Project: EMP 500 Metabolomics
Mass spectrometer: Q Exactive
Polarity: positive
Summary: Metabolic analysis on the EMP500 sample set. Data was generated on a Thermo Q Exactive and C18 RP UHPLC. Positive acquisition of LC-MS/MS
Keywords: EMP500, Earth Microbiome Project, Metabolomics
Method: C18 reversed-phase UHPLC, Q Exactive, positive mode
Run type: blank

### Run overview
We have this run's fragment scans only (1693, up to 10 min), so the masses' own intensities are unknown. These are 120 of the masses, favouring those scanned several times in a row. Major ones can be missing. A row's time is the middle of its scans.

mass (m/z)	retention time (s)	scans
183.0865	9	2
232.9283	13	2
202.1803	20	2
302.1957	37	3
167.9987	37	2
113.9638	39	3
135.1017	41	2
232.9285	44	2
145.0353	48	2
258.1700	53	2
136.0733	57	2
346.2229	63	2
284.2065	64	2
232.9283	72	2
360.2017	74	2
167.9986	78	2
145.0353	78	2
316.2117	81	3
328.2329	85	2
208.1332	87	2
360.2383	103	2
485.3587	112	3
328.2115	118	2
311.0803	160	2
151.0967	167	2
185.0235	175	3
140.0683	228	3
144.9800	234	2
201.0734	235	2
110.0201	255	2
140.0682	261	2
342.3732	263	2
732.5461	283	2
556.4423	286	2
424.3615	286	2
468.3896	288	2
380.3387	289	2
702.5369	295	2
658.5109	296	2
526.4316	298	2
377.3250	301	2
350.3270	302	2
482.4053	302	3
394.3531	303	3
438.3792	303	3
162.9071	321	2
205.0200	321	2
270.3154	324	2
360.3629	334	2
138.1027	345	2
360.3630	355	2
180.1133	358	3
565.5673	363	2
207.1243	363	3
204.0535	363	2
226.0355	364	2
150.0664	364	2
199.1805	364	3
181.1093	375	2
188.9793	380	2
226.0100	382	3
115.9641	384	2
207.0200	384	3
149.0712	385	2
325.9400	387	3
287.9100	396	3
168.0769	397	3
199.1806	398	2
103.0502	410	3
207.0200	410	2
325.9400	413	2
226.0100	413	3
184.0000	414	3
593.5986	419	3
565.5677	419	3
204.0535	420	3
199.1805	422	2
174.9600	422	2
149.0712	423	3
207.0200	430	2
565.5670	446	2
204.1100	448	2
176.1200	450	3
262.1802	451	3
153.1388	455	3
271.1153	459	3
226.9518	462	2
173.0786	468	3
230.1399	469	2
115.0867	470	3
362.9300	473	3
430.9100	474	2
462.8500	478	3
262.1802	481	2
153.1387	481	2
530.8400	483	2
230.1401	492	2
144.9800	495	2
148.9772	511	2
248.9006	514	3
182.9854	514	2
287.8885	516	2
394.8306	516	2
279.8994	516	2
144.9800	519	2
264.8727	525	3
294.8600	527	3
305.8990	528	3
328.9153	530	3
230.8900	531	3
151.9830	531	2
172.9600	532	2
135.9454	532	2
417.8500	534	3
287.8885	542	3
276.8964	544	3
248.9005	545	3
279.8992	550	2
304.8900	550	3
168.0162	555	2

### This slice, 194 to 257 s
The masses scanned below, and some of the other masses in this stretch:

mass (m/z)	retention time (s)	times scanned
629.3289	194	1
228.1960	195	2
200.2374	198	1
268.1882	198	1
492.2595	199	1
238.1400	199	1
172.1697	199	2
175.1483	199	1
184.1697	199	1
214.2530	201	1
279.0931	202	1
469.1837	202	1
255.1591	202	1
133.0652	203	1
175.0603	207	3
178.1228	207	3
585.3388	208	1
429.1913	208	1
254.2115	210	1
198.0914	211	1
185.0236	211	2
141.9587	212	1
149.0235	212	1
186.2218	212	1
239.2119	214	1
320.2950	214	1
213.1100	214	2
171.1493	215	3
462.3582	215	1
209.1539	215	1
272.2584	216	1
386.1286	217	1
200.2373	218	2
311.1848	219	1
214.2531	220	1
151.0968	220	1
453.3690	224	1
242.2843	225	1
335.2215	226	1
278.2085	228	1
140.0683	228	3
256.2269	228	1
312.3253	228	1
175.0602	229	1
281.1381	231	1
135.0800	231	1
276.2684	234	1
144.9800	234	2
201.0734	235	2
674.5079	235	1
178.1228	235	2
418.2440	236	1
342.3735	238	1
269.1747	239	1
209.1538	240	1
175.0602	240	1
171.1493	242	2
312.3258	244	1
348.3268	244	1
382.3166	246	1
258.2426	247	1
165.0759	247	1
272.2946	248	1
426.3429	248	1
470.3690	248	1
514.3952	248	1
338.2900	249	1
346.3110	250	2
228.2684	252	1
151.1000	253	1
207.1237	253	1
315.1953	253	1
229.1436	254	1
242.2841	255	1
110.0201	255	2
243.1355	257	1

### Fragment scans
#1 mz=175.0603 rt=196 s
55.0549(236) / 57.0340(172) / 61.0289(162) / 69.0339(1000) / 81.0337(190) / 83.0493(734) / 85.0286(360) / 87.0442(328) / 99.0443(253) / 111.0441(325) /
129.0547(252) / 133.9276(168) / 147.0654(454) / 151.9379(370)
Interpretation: Ion formula C7H11O5+; adduct and structure open.
Assigned peaks:
  147.0654 = C6H11O4+ (loss of CO)
  129.0547 = C6H9O3+ (loss of CH2O2)
  111.0441 = C6H7O2+ (loss of CH2O2 + H2O)
  99.0443 = C5H7O2+ (loss of C2H4O3)
  87.0442 = C4H7O2+ (loss of C3H4O3)
  85.0286 = C4H5O2+ (loss of C3H6O3)
  83.0493 = C5H7O+ (loss of C2H4O4)
  81.0337 = C5H5O+ (loss of C2H6O4)
  69.0339 = C4H5O+ (loss of C3H6O4)
  61.0289 = C2H5O2+ (loss of C5H6O3)
  57.0340 = C3H5O+ (loss of C4H6O4)
  55.0549 = C4H7+ (loss of C3H4O5)

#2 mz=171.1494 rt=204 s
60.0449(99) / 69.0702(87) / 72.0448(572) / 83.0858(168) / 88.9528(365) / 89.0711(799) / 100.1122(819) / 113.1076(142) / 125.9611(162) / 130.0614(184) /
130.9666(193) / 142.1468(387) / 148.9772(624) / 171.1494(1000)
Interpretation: C9H19N2O+; most likely C9H18N2O as [M+H]+. No structure assigned.
Assigned peaks:
  171.1494 = C9H19N2O+ (precursor)
  113.1076 = C6H13N2+ (loss of C3H6O)
  100.1122 = C6H14N+ (loss of C3H5NO)
  89.0711 = C3H9N2O+ (loss of C6H10)
  83.0858 = C6H11+ (loss of C3H8N2O)
  72.0448 = C3H6NO+ (loss of C6H13N)
  69.0702 = C5H9+ (loss of C4H10N2O)
  60.0449 = C2H6NO+ (loss of C7H13N)
Possible structures for C9H18N2O [M+H]+ (probability):
  3-Cyclohexyl-1,1-dimethylurea, CN(C)C(=O)NC1CCCCC1, p=33%
  1-Cyclohexyl-3-ethylurea, CCNC(=O)NC1CCCCC1, p=4%
  something else, p=63%

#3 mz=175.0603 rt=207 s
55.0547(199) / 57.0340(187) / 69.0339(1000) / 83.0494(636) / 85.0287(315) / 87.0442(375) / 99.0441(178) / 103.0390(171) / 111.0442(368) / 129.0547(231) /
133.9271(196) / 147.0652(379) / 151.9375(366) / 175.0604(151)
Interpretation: Ion formula C7H11O5+; adduct and structure open.
Assigned peaks:
  175.0604 = C7H11O5+ (precursor)
  147.0652 = C6H11O4+ (loss of CO)
  129.0547 = C6H9O3+ (loss of CH2O2)
  111.0442 = C6H7O2+ (loss of CH2O2 + H2O)
  103.0390 = C4H7O3+ (loss of C3H4O2)
  99.0441 = C5H7O2+ (loss of C2H4O3)
  87.0442 = C4H7O2+ (loss of C3H4O3)
  85.0287 = C4H5O2+ (loss of C3H6O3)
  83.0494 = C5H7O+ (loss of C2H4O4)
  69.0339 = C4H5O+ (loss of C3H6O4)
  57.0340 = C3H5O+ (loss of C4H6O4)
  55.0547 = C4H7+ (loss of C3H4O5)

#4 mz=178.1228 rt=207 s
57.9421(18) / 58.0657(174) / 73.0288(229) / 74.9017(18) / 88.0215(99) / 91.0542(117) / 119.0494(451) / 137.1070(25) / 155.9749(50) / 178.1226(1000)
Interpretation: Ion formula C11H16NO+; adduct and structure open.
Assigned peaks:
  178.1226 = C11H16NO+ (precursor)
  119.0494 = C8H7O+ (loss of C3H9N)
  91.0542 = C7H7+ (loss of C4H9NO)
  58.0657 = C3H8N+ (loss of C8H8O)
Possible structures for C11H16NO [M]+ (probability):
  trimethyl(phenacyl)azanium, C[N+](C)(C)CC(=O)c1ccccc1, p=40%
  (2-formylphenyl)methyl-trimethylazanium, C[N+](C)(C)Cc1ccccc1C=O, p=14%
  (3-formylphenyl)methyl-trimethylazanium, C[N+](C)(C)Cc1cccc(C=O)c1, p=10%
  (4-formylphenyl)methyl-trimethylazanium, C[N+](C)(C)Cc1ccc(C=O)cc1, p=3%
  something else, p=33%

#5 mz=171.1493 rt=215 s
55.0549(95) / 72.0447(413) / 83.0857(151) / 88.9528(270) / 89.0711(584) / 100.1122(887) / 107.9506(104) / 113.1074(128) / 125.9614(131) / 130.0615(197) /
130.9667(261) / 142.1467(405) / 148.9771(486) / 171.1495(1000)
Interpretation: C9H19N2O+; most likely C9H18N2O as [M+H]+. No structure assigned.
Assigned peaks:
  171.1495 = C9H19N2O+ (precursor)
  113.1074 = C6H13N2+ (loss of C3H6O)
  100.1122 = C6H14N+ (loss of C3H5NO)
  89.0711 = C3H9N2O+ (loss of C6H10)
  83.0857 = C6H11+ (loss of C3H8N2O)
  72.0447 = C3H6NO+ (loss of C6H13N)
  55.0549 = C4H7+ (loss of C5H12N2O)
Possible structures for C9H18N2O [M+H]+ (probability):
  3-Cyclohexyl-1,1-dimethylurea, CN(C)C(=O)NC1CCCCC1, p=33%
  1-Cyclohexyl-3-ethylurea, CCNC(=O)NC1CCCCC1, p=4%
  something else, p=63%

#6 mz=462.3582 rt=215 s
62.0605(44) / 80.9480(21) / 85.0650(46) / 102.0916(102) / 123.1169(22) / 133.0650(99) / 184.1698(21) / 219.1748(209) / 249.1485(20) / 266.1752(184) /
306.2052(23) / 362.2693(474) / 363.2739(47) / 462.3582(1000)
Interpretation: C28H48NO4+; most likely C28H47NO4 as [M+H]+. No structure assigned.
Assigned peaks:
  462.3582 = C28H48NO4+ (precursor)
  362.2693 = C22H36NO3+ (loss of C6H12O)
  266.1752 = C15H24NO3+ (loss of C13H24O)
  249.1485 = C15H21O3+
  219.1748 = C15H23O+
  184.1698 = C11H22NO+
  133.0650 = C9H9O+
  123.1169 = C9H15+
  102.0916 = C5H12NO+
  85.0650 = C5H9O+
  62.0605 = C2H8NO+
Possible structures for C28H47NO4 [M+H]+ (probability):
  CC(C)(C)c1cc(CCC(=O)OCCN2C(C)(C)CC(O)CC2(C)C)cc(C(C)(C)C)c1O (in silico), p=18%
  CC(C)(C)c1cc(CCC(=O)OC2CC(C)(C)N(CCO)C(C)(C)C2)cc(C(C)(C)C)c1O, p=6%
  CCCCc1cc(CCC(=O)OCCN2C(C)(C)CC(O)CC2(C)C)cc(CCCC)c1O, p=5%
  something else, p=71%

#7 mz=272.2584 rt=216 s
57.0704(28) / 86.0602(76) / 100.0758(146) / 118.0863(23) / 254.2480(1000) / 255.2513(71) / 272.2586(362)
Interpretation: C16H34NO2+; most likely C16H33NO2 as [M+H]+. No structure assigned.
Assigned peaks:
  272.2586 = C16H34NO2+ (precursor)
  254.2480 = C16H32NO+ (loss of H2O)
  100.0758 = C5H10NO+ (loss of C11H24O)
  86.0602 = C4H8NO+ (loss of C12H26O)
Possible structures for C16H33NO2 [M+H]+ (probability):
  CCCCCCCCCCCCN1CCOC(O)C1 (in silico), p=11%
  something else, p=89%

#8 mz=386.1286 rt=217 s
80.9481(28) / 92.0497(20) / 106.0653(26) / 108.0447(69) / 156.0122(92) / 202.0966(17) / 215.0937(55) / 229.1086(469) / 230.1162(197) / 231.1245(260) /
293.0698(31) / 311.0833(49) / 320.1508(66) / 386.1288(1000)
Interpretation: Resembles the [M+H]+ spectrum of Sulfapyrazole (Cc1cc(NS(=O)(=O)c2ccc(N)cc2)n(-c2ccccc2)n1, m/z 329.1067); the precursor differs by +C2H3NO. Ion C18H20N5O3S+, neutral C18H19N5O3S. The formula is firmer than the structure.
Assigned peaks:
  386.1288 = C18H20N5O3S+ (precursor)
  293.0698 = C12H13N4O3S+ (loss of C6H7N)
  231.1245 = C12H15N4O+ (loss of C6H5NO2S)
  230.1162 = C12H14N4O+•
  229.1086 = C12H13N4O+ (loss of C6H7NO2S)
  215.0937 = C11H11N4O+ (loss of C7H9NO2S)
  156.0122 = C6H6NO2S+
  108.0447 = C6H6NO+
  106.0653 = C7H8N+
  92.0497 = C6H6N+

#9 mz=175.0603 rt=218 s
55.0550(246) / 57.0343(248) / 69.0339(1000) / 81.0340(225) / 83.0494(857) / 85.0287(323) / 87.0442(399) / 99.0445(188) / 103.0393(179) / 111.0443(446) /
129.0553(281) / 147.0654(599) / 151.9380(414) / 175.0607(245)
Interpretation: Ion formula C7H11O5+; adduct and structure open.
Assigned peaks:
  175.0607 = C7H11O5+ (precursor)
  147.0654 = C6H11O4+ (loss of CO)
  129.0553 = C6H9O3+ (loss of CH2O2)
  111.0443 = C6H7O2+ (loss of CH2O2 + H2O)
  103.0393 = C4H7O3+ (loss of C3H4O2)
  99.0445 = C5H7O2+ (loss of C2H4O3)
  87.0442 = C4H7O2+ (loss of C3H4O3)
  85.0287 = C4H5O2+ (loss of C3H6O3)
  83.0494 = C5H7O+ (loss of C2H4O4)
  81.0340 = C5H5O+ (loss of C2H6O4)
  69.0339 = C4H5O+ (loss of C3H6O4)
  57.0343 = C3H5O+ (loss of C4H6O4)
  55.0550 = C4H7+ (loss of C3H4O5)

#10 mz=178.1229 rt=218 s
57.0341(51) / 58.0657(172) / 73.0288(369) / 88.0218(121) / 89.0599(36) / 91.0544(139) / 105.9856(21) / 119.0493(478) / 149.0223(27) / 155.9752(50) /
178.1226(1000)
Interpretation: Ion formula C11H16NO+; adduct and structure open.
Assigned peaks:
  178.1226 = C11H16NO+ (precursor)
  119.0493 = C8H7O+ (loss of C3H9N)
  91.0544 = C7H7+ (loss of C4H9NO)
  58.0657 = C3H8N+ (loss of C8H8O)
  57.0341 = C3H5O+ (loss of C8H11N)
Possible structures for C11H16NO [M]+ (probability):
  trimethyl(phenacyl)azanium, C[N+](C)(C)CC(=O)c1ccccc1, p=40%
  (2-formylphenyl)methyl-trimethylazanium, C[N+](C)(C)Cc1ccccc1C=O, p=14%
  (3-formylphenyl)methyl-trimethylazanium, C[N+](C)(C)Cc1cccc(C=O)c1, p=10%
  (4-formylphenyl)methyl-trimethylazanium, C[N+](C)(C)Cc1ccc(C=O)cc1, p=3%
  something else, p=33%

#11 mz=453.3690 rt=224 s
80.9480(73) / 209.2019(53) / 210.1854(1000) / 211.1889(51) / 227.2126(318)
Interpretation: Tentative composition C26H49N2O4+. A better scan would help confirm this.
Assigned peaks:
  227.2126 = C13H27N2O+
  210.1854 = C13H24NO+
  209.2019 = C13H25N2+

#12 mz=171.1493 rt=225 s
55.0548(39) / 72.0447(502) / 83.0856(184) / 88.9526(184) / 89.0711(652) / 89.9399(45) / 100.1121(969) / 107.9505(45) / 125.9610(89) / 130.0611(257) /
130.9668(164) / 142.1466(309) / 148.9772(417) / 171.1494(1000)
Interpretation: C9H19N2O+; most likely C9H18N2O as [M+H]+. No structure assigned.
Assigned peaks:
  171.1494 = C9H19N2O+ (precursor)
  100.1121 = C6H14N+ (loss of C3H5NO)
  89.0711 = C3H9N2O+ (loss of C6H10)
  83.0856 = C6H11+ (loss of C3H8N2O)
  72.0447 = C3H6NO+ (loss of C6H13N)
  55.0548 = C4H7+ (loss of C5H12N2O)
Possible structures for C9H18N2O [M+H]+ (probability):
  3-Cyclohexyl-1,1-dimethylurea, CN(C)C(=O)NC1CCCCC1, p=33%
  1-Cyclohexyl-3-ethylurea, CCNC(=O)NC1CCCCC1, p=4%
  something else, p=63%

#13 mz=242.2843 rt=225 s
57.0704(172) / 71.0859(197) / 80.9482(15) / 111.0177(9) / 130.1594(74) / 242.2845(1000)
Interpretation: Ion formula C16H36N+; adduct and structure open.
Assigned peaks:
  242.2845 = C16H36N+ (precursor)
  130.1594 = C8H20N+ (loss of C8H16)
  71.0859 = C5H11+ (loss of C11H25N)
  57.0704 = C4H9+ (loss of C12H27N)

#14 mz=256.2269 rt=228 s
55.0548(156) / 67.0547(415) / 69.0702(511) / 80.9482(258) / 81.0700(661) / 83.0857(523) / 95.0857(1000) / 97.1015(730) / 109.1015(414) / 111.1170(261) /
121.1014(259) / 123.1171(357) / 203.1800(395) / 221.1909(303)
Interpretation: Ion formula C15H30NO2+; adduct and structure open.
Assigned peaks:
  221.1909 = C15H25O+ (loss of H2O + NH3)
  203.1800 = C15H23+ (loss of 2 H2O + NH3)
  123.1171 = C9H15+ (loss of C6H15NO2)
  121.1014 = C9H13+
  111.1170 = C8H15+ (loss of C7H15NO2)
  109.1015 = C8H13+ (loss of C7H17NO2)
  97.1015 = C7H13+ (loss of C8H17NO2)
  95.0857 = C7H11+ (loss of C8H19NO2)
  83.0857 = C6H11+ (loss of C9H19NO2)
  81.0700 = C6H9+ (loss of C9H21NO2)
  69.0702 = C5H9+ (loss of C10H21NO2)
  67.0547 = C5H7+ (loss of C10H23NO2)
  55.0548 = C4H7+

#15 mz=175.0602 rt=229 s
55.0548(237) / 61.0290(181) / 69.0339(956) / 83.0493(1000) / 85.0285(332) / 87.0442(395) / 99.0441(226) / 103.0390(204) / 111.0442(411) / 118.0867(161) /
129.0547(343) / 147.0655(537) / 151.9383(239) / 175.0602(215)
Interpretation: Ion formula C7H11O5+; adduct and structure open.
Assigned peaks:
  175.0602 = C7H11O5+ (precursor)
  147.0655 = C6H11O4+ (loss of CO)
  129.0547 = C6H9O3+ (loss of CH2O2)
  111.0442 = C6H7O2+ (loss of CH2O2 + H2O)
  103.0390 = C4H7O3+ (loss of C3H4O2)
  99.0441 = C5H7O2+ (loss of C2H4O3)
  87.0442 = C4H7O2+ (loss of C3H4O3)
  85.0285 = C4H5O2+ (loss of C3H6O3)
  83.0493 = C5H7O+ (loss of C2H4O4)
  69.0339 = C4H5O+ (loss of C3H6O4)
  61.0290 = C2H5O2+ (loss of C5H6O3)
  55.0548 = C4H7+ (loss of C3H4O5)

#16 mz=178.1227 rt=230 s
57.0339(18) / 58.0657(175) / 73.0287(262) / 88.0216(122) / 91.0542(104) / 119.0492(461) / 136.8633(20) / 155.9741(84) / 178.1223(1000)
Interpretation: Ion formula C11H16NO+; adduct and structure open.
Assigned peaks:
  178.1223 = C11H16NO+ (precursor)
  119.0492 = C8H7O+ (loss of C3H9N)
  91.0542 = C7H7+ (loss of C4H9NO)
  58.0657 = C3H8N+ (loss of C8H8O)
Possible structures for C11H16NO [M]+ (probability):
  trimethyl(phenacyl)azanium, C[N+](C)(C)CC(=O)c1ccccc1, p=40%
  (2-formylphenyl)methyl-trimethylazanium, C[N+](C)(C)Cc1ccccc1C=O, p=14%
  (3-formylphenyl)methyl-trimethylazanium, C[N+](C)(C)Cc1cccc(C=O)c1, p=10%
  (4-formylphenyl)methyl-trimethylazanium, C[N+](C)(C)Cc1ccc(C=O)cc1, p=3%
  something else, p=33%

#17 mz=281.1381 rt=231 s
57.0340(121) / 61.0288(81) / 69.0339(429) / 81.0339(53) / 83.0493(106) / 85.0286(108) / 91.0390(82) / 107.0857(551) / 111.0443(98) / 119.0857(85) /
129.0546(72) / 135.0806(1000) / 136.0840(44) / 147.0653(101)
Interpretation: Ion formula C15H21O5+; adduct and structure open.
Assigned peaks:
  147.0653 = C6H11O4+ (loss of C9H10O)
  135.0806 = C9H11O+ (loss of C6H10O4)
  129.0546 = C6H9O3+ (loss of C9H12O2)
  119.0857 = C9H11+ (loss of C6H10O5)
  111.0443 = C6H7O2+ (loss of C9H14O3)
  107.0857 = C8H11+ (loss of C7H10O5)
  91.0390 = C3H7O3+ (loss of C12H14O2)
  85.0286 = C4H5O2+ (loss of C11H16O3)
  83.0493 = C5H7O+ (loss of C10H14O4)
  81.0339 = C5H5O+
  69.0339 = C4H5O+
  61.0288 = C2H5O2+
  57.0340 = C3H5O+
Possible structures for C15H22O6 [M+H-H2O]+ (probability):
  Cc1ccc(C2OC(CO)C(O)C(C(O)CO)O2)cc1C, p=27%
  Cc1ccc(C2OCC(O)C(C(O)C(O)CO)O2)cc1C, p=9%
  Cc1ccc(C2OCC(O)C(C(O)C(O)CO)O2)c(C)c1, p=7%
  something else, p=57%

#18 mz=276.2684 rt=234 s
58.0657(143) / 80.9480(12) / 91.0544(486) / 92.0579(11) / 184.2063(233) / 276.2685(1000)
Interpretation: Likely Benzyl-dimethyl-decylammonium, CCCCCCCCCC[N+](C)(C)Cc1ccccc1 or a close isomer (C19H34N, [M]+).
Assigned peaks:
  276.2685 = C19H34N+ (precursor)
  184.2063 = C12H26N+ (loss of C7H8)
  91.0544 = C7H7+ (loss of C12H27N)
  58.0657 = C3H8N+

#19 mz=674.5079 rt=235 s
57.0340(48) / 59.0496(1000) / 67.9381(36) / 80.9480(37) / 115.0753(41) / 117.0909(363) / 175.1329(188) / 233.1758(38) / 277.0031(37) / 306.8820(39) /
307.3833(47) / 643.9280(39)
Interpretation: PPG (11), CC(O)COC(C)COC(C)COC(C)COC(C)COC(C)COC(C)COC(C)COC(C)COC(C)COC(C)CO; C33H68O12, [M+NH4]+. No standard was run. Class: Organooxygen compounds.
Assigned peaks:
  175.1329 = C9H19O3+
  117.0909 = C6H13O2+
  115.0753 = C6H11O2+
  59.0496 = C3H7O+
  57.0340 = C3H5O+
Possible structures for C33H68O12 [M+NH4]+ (probability):
  PPG (11), CC(O)COC(C)COC(C)COC(C)COC(C)COC(C)COC(C)COC(C)COC(C)COC(C)COC(C)CO, p=93%
  something else, p=7%

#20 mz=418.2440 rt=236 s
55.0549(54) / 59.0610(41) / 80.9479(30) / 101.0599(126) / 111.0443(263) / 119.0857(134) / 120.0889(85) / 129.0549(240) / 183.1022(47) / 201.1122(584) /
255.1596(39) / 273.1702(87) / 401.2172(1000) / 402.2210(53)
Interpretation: Ion formula C20H36NO8+; adduct and structure open.
Assigned peaks:
  401.2172 = C20H33O8+ (loss of NH3)
  273.1702 = C14H25O5+ (loss of C6H11NO3)
  201.1122 = C10H17O4+
  183.1022 = C10H15O3+
  129.0549 = C6H9O3+
  119.0857 = C9H11+
  111.0443 = C6H7O2+
  101.0599 = C5H9O2+
  55.0549 = C4H7+

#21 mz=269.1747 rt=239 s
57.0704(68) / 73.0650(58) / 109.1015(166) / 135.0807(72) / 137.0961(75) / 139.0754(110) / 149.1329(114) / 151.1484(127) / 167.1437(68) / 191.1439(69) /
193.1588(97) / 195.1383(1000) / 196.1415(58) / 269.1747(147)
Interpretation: C15H25O4+; most likely C15H24O4 as [M+H]+. No structure assigned.
Assigned peaks:
  269.1747 = C15H25O4+ (precursor)
  195.1383 = C12H19O2+ (loss of C3H6O2)
  193.1588 = C13H21O+ (loss of C2H4O3)
  191.1439 = C13H19O+ (loss of C2H6O3)
  167.1437 = C11H19O+ (loss of C4H6O3)
  151.1484 = C11H19+ (loss of C4H6O4)
  149.1329 = C11H17+ (loss of C4H8O4)
  139.0754 = C8H11O2+ (loss of C7H14O2)
  137.0961 = C9H13O+ (loss of C6H12O3)
  135.0807 = C9H11O+ (loss of C6H14O3)
  109.1015 = C8H13+ (loss of C7H12O4)
  73.0650 = C4H9O+ (loss of C11H16O3)
  57.0704 = C4H9+

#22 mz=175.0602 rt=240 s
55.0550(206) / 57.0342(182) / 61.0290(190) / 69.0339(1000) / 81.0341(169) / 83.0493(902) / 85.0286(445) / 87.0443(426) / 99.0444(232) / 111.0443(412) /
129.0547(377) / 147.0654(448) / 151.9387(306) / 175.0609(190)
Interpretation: Ion formula C7H11O5+; adduct and structure open.
Assigned peaks:
  175.0609 = C7H11O5+ (precursor)
  147.0654 = C6H11O4+ (loss of CO)
  129.0547 = C6H9O3+ (loss of CH2O2)
  111.0443 = C6H7O2+ (loss of CH2O2 + H2O)
  99.0444 = C5H7O2+ (loss of C2H4O3)
  87.0443 = C4H7O2+ (loss of C3H4O3)
  85.0286 = C4H5O2+ (loss of C3H6O3)
  83.0493 = C5H7O+ (loss of C2H4O4)
  81.0341 = C5H5O+ (loss of C2H6O4)
  69.0339 = C4H5O+ (loss of C3H6O4)
  61.0290 = C2H5O2+ (loss of C5H6O3)
  57.0342 = C3H5O+ (loss of C4H6O4)
  55.0550 = C4H7+ (loss of C3H4O5)

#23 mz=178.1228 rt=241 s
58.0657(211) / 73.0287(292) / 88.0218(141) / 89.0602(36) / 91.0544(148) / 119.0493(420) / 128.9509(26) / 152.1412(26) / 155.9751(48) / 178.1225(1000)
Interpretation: Ion formula C11H16NO+; adduct and structure open.
Assigned peaks:
  178.1225 = C11H16NO+ (precursor)
  119.0493 = C8H7O+ (loss of C3H9N)
  91.0544 = C7H7+ (loss of C4H9NO)
  58.0657 = C3H8N+ (loss of C8H8O)
Possible structures for C11H16NO [M]+ (probability):
  trimethyl(phenacyl)azanium, C[N+](C)(C)CC(=O)c1ccccc1, p=40%
  (2-formylphenyl)methyl-trimethylazanium, C[N+](C)(C)Cc1ccccc1C=O, p=14%
  (3-formylphenyl)methyl-trimethylazanium, C[N+](C)(C)Cc1cccc(C=O)c1, p=10%
  (4-formylphenyl)methyl-trimethylazanium, C[N+](C)(C)Cc1ccc(C=O)cc1, p=3%
  something else, p=33%

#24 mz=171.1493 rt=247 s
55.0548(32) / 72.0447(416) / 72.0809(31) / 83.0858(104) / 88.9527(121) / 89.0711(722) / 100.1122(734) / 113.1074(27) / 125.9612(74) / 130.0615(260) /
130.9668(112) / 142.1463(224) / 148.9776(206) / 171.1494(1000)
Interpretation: C9H19N2O+; most likely C9H18N2O as [M+H]+. No structure assigned.
Assigned peaks:
  171.1494 = C9H19N2O+ (precursor)
  100.1122 = C6H14N+ (loss of C3H5NO)
  89.0711 = C3H9N2O+ (loss of C6H10)
  83.0858 = C6H11+ (loss of C3H8N2O)
  72.0809 = C4H10N+ (loss of C5H9NO)
  72.0447 = C3H6NO+ (loss of C6H13N)
  55.0548 = C4H7+ (loss of C5H12N2O)

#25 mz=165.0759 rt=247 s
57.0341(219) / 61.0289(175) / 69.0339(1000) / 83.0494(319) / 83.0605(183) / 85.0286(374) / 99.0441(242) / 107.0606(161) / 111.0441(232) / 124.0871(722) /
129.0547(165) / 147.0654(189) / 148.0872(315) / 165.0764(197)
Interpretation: C6H13O5+; most likely C6H12O5 as [M+H]+. No structure assigned.
Assigned peaks:
  165.0764 = C6H13O5+ (precursor)
  147.0654 = C6H11O4+ (loss of H2O)
  129.0547 = C6H9O3+ (loss of 2 H2O)
  111.0441 = C6H7O2+ (loss of 3 H2O)
  99.0441 = C5H7O2+
  85.0286 = C4H5O2+
  83.0494 = C5H7O+
  69.0339 = C4H5O+
  61.0289 = C2H5O2+ (loss of C4H8O3)
  57.0341 = C3H5O+ (loss of C3H8O4)
Possible structures (probability):
  1,5-anhydro-glucitol, OCC1OCC(O)C(O)C1O as [M+H]+, p=6%
  2-[(1R)-1,2-dihydroxyethyl]oxolane-3,4-diol, OCC(O)C1OCC(O)C1O as [M+H]+, p=5%
  Mannitol, OCC(O)C(O)C(O)C(O)CO as [M+H-H2O]+, p=4%
  Arabino-2-deoxyhexose, OCC1OC(O)CC(O)C1O as [M+H]+, p=4%
  something else, p=81%

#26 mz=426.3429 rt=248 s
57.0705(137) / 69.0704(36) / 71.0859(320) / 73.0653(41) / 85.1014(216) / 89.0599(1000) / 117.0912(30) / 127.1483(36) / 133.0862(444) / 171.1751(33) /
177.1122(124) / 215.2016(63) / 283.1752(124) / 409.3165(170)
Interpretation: Tentatively CCCCCCCCCOCCOCCOCCOCCOCCOCCO or a related isomer (C21H44O7, [M+NH4]+).
Assigned peaks:
  409.3165 = C21H45O7+ (loss of NH3)
  283.1752 = C12H27O7+ (loss of C9H21N)
  215.2016 = C13H27O2+
  177.1122 = C8H17O4+
  133.0862 = C6H13O3+
  89.0599 = C4H9O2+
  85.1014 = C6H13+
  73.0653 = C4H9O+
  71.0859 = C5H11+
  57.0705 = C4H9+
Possible structures for C21H44O7 [M+NH4]+ (probability):
  CCCCCCCCCOCCOCCOCCOCCOCCOCCO, p=37%
  CC(C)CCCCCCOCCOCCOCCOCCOCCOCCO (in silico), p=4%
  something else, p=59%

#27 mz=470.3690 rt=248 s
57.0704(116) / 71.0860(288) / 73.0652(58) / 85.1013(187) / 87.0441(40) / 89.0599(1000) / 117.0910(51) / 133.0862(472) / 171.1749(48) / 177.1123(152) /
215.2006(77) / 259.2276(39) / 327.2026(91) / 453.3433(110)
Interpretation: Tentatively CCCCCCCCCOCCOCCOCCOCCOCCOCCOCCO or a related isomer (C23H48O8, [M+NH4]+). Class: Organooxygen compounds.
Assigned peaks:
  453.3433 = C23H49O8+ (loss of NH3)
  327.2026 = C14H31O8+ (loss of C9H21N)
  215.2006 = C13H27O2+
  177.1123 = C8H17O4+
  171.1749 = C11H23O+
  133.0862 = C6H13O3+
  117.0910 = C6H13O2+
  89.0599 = C4H9O2+
  85.1013 = C6H13+
  73.0652 = C4H9O+
  71.0860 = C5H11+
  57.0704 = C4H9+
Possible structures for C23H48O8 [M+NH4]+ (probability):
  CCCCCCCCCOCCOCCOCCOCCOCCOCCOCCO, p=41%
  CCC(C)CCCCCOCCOCCOCCOCCOCCOCCOCCO (in silico), p=3%
  CC(C)CCCCCCOCCOCCOCCOCCOCCOCCOCCO (in silico), p=3%
  something else, p=53%

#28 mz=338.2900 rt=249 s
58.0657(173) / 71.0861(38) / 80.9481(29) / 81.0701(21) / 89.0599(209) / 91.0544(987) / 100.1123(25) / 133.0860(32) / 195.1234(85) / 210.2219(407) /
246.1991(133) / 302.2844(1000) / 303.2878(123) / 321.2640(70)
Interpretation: Ion formula C17H40NO5+; adduct and structure open. A better scan would help confirm this.
Assigned peaks:
  321.2640 = C17H37O5+ (loss of NH3)
  210.2219 = C14H28N+
  195.1234 = C8H19O5+ (loss of C9H21N)
  91.0544 = C7H7+

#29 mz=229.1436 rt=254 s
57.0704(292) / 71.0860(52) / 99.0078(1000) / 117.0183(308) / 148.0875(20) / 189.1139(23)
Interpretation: C12H21O4+; most likely C12H20O4 as [M+H]+. No structure assigned.
Assigned peaks:
  117.0183 = C4H5O4+ (loss of C8H16)
  99.0078 = C4H3O3+ (loss of C8H18O)
  71.0860 = C5H11+ (loss of C7H10O4)
  57.0704 = C4H9+ (loss of C8H12O4)

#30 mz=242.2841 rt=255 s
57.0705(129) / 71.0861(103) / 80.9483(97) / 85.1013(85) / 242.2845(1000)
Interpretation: Ion formula C16H36N+; adduct and structure open. Class: Organonitrogen compounds.
Assigned peaks:
  242.2845 = C16H36N+ (precursor)
  85.1013 = C6H13+ (loss of C10H23N)
  71.0861 = C5H11+ (loss of C11H25N)
  57.0705 = C4H9+ (loss of C12H27N)

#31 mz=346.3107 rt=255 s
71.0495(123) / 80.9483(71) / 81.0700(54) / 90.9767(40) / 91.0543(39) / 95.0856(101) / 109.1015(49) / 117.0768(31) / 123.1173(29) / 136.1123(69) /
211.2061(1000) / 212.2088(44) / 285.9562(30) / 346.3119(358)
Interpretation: C23H40NO+; most likely C23H40NO as [M]+. No structure assigned.
Assigned peaks:
  346.3119 = C23H40NO+ (precursor)
  211.2061 = C14H27O+ (loss of C9H13N)
  136.1123 = C9H14N+
  109.1015 = C8H13+
  95.0856 = C7H11+
  81.0700 = C6H9+
  71.0495 = C4H7O+
Possible structures for C23H40NO [M]+ (probability):
  CCCCCCCCCCC(=O)CCC[N+](C)(C)Cc1ccccc1 (in silico), p=17%
  something else, p=83%

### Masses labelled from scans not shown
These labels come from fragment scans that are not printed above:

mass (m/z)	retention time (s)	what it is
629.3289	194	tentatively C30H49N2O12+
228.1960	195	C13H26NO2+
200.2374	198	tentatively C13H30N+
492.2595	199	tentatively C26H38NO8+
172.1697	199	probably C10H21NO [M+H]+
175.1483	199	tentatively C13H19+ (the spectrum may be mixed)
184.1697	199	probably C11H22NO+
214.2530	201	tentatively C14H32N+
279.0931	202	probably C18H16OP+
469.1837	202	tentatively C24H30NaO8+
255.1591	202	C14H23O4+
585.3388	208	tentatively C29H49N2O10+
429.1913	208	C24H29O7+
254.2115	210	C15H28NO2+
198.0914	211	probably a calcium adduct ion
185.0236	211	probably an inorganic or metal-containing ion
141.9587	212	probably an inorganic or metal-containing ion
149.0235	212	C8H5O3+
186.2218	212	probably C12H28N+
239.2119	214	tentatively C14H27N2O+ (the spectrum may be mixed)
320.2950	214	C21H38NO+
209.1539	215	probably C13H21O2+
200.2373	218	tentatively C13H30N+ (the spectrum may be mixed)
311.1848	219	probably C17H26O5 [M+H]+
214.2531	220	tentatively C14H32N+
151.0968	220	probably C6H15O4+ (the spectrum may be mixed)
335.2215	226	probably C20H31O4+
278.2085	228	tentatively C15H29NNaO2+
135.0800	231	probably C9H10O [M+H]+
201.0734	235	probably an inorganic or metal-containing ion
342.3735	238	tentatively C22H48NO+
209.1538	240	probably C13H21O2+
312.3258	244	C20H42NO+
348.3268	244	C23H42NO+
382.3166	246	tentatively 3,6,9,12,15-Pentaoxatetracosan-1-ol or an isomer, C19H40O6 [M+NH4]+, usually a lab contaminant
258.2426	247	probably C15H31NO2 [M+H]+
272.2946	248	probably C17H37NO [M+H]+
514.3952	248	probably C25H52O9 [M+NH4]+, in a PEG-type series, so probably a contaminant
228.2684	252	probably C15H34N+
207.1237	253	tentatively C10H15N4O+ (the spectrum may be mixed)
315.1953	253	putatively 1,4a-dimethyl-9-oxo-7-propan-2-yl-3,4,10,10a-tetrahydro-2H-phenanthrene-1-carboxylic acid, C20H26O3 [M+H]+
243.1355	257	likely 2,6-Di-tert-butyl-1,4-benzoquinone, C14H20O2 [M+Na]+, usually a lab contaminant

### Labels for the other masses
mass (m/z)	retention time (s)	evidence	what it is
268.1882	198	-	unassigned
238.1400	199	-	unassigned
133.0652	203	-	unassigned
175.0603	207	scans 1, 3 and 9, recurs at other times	C7H11O5+ (perhaps background, or a peak's tail)
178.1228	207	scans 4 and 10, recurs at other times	C11H16NO+ (perhaps background, or a peak's tail)
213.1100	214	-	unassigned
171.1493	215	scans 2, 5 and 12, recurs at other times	probably C9H18N2O [M+H]+ (perhaps background, or a peak's tail)
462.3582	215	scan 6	probably C28H47NO4 [M+H]+
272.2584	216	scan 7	probably C16H33NO2 [M+H]+
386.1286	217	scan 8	probably C18H19N5O3S [M+H]+
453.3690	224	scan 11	tentatively C26H49N2O4+
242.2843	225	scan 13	C16H36N+
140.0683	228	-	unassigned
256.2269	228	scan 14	C15H30NO2+
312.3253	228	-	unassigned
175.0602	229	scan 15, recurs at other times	C7H11O5+ (perhaps background, or a peak's tail)
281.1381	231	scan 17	C15H21O5+
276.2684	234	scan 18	likely Benzyl-dimethyl-decylammonium or an isomer, C19H34N [M]+, usually a lab contaminant
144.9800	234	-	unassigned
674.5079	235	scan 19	PPG (11), C33H68O12 [M+NH4]+, usually a lab contaminant
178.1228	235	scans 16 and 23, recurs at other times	C11H16NO+ (perhaps background, or a peak's tail)
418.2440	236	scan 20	C20H36NO8+
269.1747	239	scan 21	probably C15H24O4 [M+H]+
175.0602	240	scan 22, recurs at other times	C7H11O5+ (perhaps background, or a peak's tail)
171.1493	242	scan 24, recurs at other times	probably C9H18N2O [M+H]+ (perhaps background, or a peak's tail)
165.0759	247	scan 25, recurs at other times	probably C6H12O5 [M+H]+ (perhaps background, or a peak's tail)
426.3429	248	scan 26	tentatively CCCCCCCCCOCCOCCOCCOCCOCCOCCO or an isomer, C21H44O7 [M+NH4]+, usually a lab contaminant
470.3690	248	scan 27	tentatively CCCCCCCCCOCCOCCOCCOCCOCCOCCOCCO or an isomer, C23H48O8 [M+NH4]+, usually a lab contaminant
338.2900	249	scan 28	probably C17H40NO5+, in a PEG-type series, so probably a contaminant
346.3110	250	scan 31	probably C23H40NO [M]+
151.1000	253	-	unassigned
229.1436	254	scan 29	probably C12H20O4 [M+H]+
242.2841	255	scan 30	C16H36N+
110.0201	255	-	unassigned